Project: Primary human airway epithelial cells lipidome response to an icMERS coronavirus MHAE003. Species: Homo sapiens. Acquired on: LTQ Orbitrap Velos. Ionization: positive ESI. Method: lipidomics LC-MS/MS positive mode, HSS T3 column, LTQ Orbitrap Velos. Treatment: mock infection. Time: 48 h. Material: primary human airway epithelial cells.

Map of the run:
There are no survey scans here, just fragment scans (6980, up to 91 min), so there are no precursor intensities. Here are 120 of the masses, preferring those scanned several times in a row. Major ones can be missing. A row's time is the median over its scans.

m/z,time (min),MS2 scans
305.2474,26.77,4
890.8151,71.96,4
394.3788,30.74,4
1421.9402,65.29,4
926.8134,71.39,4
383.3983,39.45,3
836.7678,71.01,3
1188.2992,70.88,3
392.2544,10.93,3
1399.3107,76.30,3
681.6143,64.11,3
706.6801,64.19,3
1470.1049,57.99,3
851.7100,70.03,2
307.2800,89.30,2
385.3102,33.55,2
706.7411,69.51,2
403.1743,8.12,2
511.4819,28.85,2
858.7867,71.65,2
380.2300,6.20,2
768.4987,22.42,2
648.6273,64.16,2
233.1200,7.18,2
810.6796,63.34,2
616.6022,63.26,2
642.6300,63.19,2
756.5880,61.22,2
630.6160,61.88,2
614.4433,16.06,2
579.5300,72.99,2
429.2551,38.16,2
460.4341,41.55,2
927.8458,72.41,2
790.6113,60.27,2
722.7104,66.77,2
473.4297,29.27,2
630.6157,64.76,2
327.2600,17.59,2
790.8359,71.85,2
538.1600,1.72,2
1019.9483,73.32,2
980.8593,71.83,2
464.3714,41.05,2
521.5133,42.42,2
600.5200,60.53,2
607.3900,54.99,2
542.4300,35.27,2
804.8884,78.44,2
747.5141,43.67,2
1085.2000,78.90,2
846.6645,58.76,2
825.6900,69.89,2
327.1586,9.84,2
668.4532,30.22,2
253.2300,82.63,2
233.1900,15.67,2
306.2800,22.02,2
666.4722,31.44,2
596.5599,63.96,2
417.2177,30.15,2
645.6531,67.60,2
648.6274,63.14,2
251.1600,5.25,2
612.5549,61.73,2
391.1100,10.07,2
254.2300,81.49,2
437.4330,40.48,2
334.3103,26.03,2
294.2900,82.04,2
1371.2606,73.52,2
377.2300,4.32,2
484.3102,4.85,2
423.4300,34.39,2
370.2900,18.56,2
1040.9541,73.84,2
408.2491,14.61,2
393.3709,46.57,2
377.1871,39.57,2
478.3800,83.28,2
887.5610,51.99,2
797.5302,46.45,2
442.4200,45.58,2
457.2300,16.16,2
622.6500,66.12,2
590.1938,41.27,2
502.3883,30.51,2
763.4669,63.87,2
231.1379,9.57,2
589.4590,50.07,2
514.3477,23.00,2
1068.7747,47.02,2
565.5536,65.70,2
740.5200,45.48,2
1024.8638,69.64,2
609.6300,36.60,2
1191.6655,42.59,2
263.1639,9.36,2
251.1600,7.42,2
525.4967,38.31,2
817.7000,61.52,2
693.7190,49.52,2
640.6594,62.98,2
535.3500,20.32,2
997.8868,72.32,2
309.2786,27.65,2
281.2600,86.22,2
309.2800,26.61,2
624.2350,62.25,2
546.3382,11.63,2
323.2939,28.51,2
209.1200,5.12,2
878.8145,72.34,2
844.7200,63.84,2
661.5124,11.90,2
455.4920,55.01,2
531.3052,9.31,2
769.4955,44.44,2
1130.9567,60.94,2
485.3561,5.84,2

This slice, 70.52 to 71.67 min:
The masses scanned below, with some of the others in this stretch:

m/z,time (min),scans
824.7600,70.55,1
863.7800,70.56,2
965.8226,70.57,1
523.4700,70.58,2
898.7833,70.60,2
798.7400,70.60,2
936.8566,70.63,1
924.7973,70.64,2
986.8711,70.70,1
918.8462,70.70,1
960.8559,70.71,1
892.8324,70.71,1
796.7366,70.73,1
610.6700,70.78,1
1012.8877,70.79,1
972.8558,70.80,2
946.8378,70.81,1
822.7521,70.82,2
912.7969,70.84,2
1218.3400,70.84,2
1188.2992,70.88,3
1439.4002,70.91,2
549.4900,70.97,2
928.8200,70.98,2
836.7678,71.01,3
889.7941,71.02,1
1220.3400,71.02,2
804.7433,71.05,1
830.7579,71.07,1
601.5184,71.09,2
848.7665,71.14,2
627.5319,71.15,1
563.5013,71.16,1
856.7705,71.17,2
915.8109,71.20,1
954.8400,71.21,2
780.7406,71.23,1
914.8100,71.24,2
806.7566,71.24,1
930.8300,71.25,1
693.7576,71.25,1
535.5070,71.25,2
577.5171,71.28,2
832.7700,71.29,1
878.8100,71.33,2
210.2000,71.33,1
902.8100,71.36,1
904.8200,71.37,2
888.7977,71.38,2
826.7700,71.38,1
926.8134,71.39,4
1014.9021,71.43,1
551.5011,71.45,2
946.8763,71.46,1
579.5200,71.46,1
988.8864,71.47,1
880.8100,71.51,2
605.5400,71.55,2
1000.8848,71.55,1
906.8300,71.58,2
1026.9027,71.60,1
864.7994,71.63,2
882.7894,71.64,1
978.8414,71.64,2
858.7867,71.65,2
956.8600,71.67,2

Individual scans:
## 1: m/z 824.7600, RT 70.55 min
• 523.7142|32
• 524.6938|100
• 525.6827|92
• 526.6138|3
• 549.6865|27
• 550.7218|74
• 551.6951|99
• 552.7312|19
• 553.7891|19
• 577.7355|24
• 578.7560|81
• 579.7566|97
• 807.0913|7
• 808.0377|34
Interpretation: Ion formula probably C51H100NO6+. The selected precursor is its M+2 isotope peak.

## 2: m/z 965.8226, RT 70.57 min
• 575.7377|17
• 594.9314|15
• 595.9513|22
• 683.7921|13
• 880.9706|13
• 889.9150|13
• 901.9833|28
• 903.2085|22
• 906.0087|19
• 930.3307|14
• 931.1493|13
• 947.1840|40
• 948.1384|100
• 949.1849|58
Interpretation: Ion formula probably C61H109N2O6+. This ion alone may not settle the call.

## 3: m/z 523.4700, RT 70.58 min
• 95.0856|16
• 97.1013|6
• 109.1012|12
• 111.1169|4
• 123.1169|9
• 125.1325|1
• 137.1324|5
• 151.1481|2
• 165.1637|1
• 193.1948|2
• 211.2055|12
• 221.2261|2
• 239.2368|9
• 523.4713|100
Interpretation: Ion formula probably C33H63O4+.
Peaks: m/z 523.4713 C33H63O4+ (precursor); m/z 239.2368 C16H31O+; m/z 221.2261 C16H29+; m/z 211.2055 C14H27O+; m/z 193.1948 C14H25+; m/z 165.1637 C12H21+; m/z 151.1481 C11H19+; m/z 137.1324 C10H17+; m/z 125.1325 C9H17+; m/z 123.1169 C9H15+; m/z 111.1169 C8H15+; m/z 109.1012 C8H13+; m/z 97.1013 C7H13+; m/z 95.0856 C7H11+

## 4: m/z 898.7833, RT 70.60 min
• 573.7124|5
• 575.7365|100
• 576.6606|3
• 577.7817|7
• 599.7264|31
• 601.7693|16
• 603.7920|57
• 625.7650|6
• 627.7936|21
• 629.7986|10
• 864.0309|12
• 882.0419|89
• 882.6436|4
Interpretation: Ion formula probably C57H104NO6+. Some main peaks are unassigned, so the spectrum may be mixed.

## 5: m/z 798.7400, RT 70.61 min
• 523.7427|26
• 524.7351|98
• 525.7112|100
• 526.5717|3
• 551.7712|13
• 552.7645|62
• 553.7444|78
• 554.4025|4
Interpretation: Ion formula probably C49H98NO6+. The selected precursor is its M+2 isotope peak.

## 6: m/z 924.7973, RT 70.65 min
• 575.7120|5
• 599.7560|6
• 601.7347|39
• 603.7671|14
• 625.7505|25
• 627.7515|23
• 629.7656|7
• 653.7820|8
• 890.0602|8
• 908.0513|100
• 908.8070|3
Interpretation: Ion formula probably C59H106NO6+.

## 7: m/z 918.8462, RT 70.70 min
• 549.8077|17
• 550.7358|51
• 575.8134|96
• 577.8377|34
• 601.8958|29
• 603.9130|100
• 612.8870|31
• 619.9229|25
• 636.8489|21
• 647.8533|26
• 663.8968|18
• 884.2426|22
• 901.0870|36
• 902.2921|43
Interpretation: Ion formula probably C58H112NO6+.

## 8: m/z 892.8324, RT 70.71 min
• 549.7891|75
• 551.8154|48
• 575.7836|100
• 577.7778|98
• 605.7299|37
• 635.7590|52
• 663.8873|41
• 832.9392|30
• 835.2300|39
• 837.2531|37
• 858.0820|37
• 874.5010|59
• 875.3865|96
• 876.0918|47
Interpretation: Ion formula probably C56H110NO6+. A better scan would help confirm this.

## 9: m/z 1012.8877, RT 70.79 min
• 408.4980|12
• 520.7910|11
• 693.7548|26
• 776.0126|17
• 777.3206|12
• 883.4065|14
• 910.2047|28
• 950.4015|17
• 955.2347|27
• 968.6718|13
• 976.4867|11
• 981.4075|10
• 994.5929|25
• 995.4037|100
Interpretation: Ion formula probably C64H118NO7+. Some main peaks are unassigned, so the spectrum may be mixed.

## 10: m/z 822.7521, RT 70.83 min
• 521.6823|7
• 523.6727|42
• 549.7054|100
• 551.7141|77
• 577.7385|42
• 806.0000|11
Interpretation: Ion formula probably C51H100NO6+. A better scan would help confirm this.

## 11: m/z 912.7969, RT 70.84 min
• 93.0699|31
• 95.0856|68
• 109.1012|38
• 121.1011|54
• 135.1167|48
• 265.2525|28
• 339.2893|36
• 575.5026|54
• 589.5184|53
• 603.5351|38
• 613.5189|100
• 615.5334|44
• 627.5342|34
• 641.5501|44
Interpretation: Level 3: TG 55:5 | C58H102O6 | [M+NH4]+.
Peaks: m/z 641.5501 C42H73O4+; m/z 627.5342 C41H71O4+; m/z 615.5334 C40H71O4+; m/z 613.5189 C40H69O4+; m/z 603.5351 C39H71O4+; m/z 589.5184 C38H69O4+; m/z 575.5026 C37H67O4+; m/z 339.2893 C21H39O3+; m/z 265.2525 C18H33O+; m/z 135.1167 C10H15+; m/z 121.1011 C9H13+; m/z 109.1012 C8H13+; m/z 95.0856 C7H11+; m/z 93.0699 C7H9+

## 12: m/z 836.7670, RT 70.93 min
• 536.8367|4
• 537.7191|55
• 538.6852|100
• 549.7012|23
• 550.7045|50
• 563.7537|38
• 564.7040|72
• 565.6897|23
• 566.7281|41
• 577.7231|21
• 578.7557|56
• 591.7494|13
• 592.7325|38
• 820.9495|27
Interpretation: Ion formula C52H102NO6+; adduct and structure open. A better scan would help confirm this.

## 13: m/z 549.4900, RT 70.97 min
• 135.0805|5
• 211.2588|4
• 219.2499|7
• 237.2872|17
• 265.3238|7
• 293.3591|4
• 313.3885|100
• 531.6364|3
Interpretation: Ion formula C35H65O4+; adduct and structure open. A better scan would help confirm this.

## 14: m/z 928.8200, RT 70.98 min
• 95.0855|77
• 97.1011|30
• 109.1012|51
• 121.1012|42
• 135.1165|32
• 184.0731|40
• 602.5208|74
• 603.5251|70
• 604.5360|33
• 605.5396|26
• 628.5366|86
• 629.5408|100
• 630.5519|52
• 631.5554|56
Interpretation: Small ions: 135.1165 C10H15+, 121.1012 C9H13+, 109.1012 C8H13+, 97.1011 C7H13+, 95.0855 C7H11+.

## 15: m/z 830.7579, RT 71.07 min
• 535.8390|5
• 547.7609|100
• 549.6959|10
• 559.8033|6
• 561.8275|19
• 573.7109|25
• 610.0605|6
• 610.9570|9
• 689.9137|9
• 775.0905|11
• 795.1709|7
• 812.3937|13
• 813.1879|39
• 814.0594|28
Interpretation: Ion formula probably C53H100NO5+. A better scan would help confirm this.

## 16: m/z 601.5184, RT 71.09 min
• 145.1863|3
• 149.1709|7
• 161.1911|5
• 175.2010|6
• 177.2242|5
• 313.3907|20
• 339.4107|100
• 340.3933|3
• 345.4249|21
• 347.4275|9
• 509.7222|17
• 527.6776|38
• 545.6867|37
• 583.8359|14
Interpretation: Ion formula probably C39H69O4+. A better scan would help confirm this.

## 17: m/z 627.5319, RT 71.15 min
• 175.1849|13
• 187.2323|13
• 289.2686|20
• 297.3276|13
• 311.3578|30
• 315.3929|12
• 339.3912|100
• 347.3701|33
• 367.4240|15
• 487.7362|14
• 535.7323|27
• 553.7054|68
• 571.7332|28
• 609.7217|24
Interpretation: Ion formula probably C41H71O4+. A better scan would help confirm this.

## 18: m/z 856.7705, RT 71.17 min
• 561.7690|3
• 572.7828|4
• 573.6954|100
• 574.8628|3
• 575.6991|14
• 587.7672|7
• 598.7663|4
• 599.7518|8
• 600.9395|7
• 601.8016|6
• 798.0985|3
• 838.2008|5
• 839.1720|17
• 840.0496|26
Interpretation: Ion formula probably C55H102NO5+. A better scan would help confirm this.

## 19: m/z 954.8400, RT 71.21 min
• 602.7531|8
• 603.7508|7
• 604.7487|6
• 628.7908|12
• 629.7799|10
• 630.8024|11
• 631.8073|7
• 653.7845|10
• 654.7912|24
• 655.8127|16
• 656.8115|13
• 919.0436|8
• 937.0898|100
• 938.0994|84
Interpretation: Ion formula probably C61H110NO6+. The selected precursor is its M+2 isotope peak.

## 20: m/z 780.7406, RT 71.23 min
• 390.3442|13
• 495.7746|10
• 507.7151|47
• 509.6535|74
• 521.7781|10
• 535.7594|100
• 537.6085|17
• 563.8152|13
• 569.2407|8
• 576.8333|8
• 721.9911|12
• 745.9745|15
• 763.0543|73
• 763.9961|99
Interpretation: Ion formula probably C49H98NO5+. A better scan would help confirm this. Some main peaks are unassigned, so the spectrum may be mixed.

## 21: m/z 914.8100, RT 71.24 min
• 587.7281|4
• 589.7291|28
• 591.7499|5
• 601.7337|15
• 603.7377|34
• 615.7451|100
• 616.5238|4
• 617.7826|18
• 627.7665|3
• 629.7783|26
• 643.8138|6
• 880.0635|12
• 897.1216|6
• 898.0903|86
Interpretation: Ion formula probably C58H108NO6+. A better scan would help confirm this.

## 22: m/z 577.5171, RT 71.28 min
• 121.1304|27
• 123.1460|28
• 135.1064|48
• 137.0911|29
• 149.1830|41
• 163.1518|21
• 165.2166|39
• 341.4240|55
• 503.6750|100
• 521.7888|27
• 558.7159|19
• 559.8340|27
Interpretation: Ion formula C37H69O4+; adduct and structure open. A better scan would help confirm this.

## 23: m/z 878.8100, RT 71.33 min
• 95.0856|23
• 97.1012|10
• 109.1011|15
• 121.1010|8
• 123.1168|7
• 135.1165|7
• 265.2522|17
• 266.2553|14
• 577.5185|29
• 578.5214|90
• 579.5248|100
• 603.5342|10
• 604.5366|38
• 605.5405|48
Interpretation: Small ions: 135.1165 C10H15+, 123.1168 C9H15+, 121.1010 C9H13+, 109.1011 C8H13+, 97.1012 C7H13+, 95.0856 C7H11+.

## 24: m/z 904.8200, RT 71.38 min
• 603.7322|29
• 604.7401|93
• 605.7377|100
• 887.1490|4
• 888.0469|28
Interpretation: Ion formula probably C57H108NO6+. The selected precursor is its M+2 isotope peak.

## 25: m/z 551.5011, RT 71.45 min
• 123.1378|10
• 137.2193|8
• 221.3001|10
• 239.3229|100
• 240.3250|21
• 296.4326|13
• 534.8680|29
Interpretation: Ion formula C35H67O4+; adduct and structure open. A better scan would help confirm this.

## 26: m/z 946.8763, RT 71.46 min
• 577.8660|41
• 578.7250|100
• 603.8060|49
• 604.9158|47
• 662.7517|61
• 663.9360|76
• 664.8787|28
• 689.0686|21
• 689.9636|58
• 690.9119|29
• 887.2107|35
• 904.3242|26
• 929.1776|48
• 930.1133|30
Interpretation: Ion formula probably C60H116NO6+.

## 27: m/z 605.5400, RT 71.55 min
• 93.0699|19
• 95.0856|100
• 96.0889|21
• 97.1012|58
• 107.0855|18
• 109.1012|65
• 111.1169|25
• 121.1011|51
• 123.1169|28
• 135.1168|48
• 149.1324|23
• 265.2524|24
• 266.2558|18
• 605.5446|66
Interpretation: Candidate ion formulas, none certain: C39H74O2P+, score 0.52; C41H69N2O+, score 0.47. The first would be C39H73O2P as [M+H]+. Small ions: 149.1324 C11H17+, 135.1168 C10H15+, 123.1169 C9H15+, 121.1011 C9H13+, 111.1169 C8H15+, 109.1012 C8H13+, 107.0855 C8H11+, 97.1012 C7H13+, 95.0856 C7H11+, 93.0699 C7H9+.

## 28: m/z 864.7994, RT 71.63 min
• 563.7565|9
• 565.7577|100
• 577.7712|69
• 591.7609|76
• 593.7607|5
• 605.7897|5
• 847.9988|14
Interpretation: Ion formula probably C54H106NO6+.

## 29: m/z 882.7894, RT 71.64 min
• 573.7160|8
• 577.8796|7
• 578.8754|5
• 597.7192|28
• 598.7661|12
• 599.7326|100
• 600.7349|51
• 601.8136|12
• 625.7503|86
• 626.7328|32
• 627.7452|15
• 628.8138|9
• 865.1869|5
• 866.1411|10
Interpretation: Ion formula probably C57H104NO5+. A better scan would help confirm this.

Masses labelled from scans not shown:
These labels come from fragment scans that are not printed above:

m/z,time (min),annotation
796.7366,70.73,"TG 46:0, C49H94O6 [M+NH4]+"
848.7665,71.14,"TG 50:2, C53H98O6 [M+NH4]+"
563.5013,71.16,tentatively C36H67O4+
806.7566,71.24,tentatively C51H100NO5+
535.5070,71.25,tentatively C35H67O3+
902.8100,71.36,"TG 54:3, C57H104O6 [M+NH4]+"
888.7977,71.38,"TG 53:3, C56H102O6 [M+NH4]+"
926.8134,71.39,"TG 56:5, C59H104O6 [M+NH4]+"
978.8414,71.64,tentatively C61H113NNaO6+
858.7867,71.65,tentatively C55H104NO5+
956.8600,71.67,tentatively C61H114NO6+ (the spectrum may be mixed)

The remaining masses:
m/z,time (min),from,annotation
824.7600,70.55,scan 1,perhaps an isotope peak of C51H100NO6+
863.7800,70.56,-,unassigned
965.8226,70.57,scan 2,tentatively C61H109N2O6+
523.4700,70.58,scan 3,tentatively C33H63O4+
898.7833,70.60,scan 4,tentatively C57H104NO6+ (the spectrum may be mixed)
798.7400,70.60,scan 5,perhaps an isotope peak of C49H98NO6+
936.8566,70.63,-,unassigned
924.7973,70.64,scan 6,tentatively C59H106NO6+
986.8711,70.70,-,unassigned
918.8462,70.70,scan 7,tentatively C58H112NO6+
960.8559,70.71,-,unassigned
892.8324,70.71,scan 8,tentatively C56H110NO6+
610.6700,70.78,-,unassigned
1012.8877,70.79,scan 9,tentatively C64H118NO7+ (the spectrum may be mixed)
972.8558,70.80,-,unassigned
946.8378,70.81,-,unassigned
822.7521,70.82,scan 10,tentatively C51H100NO6+
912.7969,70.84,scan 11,"TG 55:5, C58H102O6 [M+NH4]+"
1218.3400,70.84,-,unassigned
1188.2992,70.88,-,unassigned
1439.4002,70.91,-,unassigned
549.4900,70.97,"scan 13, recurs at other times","probably C35H65O4+ (perhaps background, or a peak's tail)"
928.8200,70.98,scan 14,unassigned
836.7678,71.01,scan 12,probably C52H102NO6+
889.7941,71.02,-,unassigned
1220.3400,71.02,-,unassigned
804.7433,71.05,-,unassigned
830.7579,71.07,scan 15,tentatively C53H100NO5+
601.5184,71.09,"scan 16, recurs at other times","tentatively C39H69O4+ (perhaps background, or a peak's tail)"
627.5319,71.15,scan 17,tentatively C41H71O4+
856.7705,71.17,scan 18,tentatively C55H102NO5+
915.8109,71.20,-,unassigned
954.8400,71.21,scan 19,perhaps an isotope peak of C61H110NO6+
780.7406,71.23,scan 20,tentatively C49H98NO5+ (the spectrum may be mixed)
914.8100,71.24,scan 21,tentatively C58H108NO6+
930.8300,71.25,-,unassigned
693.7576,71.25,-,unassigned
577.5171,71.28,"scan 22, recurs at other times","probably C37H69O4+ (perhaps background, or a peak's tail)"
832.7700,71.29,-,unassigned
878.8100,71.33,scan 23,unassigned
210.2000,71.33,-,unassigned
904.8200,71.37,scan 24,perhaps an isotope peak of C57H108NO6+
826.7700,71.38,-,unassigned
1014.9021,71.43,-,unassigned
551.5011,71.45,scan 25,probably C35H67O4+
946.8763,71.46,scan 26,tentatively C60H116NO6+
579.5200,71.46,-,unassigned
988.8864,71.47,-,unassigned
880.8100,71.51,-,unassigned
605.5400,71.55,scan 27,unassigned
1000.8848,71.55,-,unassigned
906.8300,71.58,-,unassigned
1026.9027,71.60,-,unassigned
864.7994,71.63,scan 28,tentatively C54H106NO6+
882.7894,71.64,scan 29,tentatively C57H104NO5+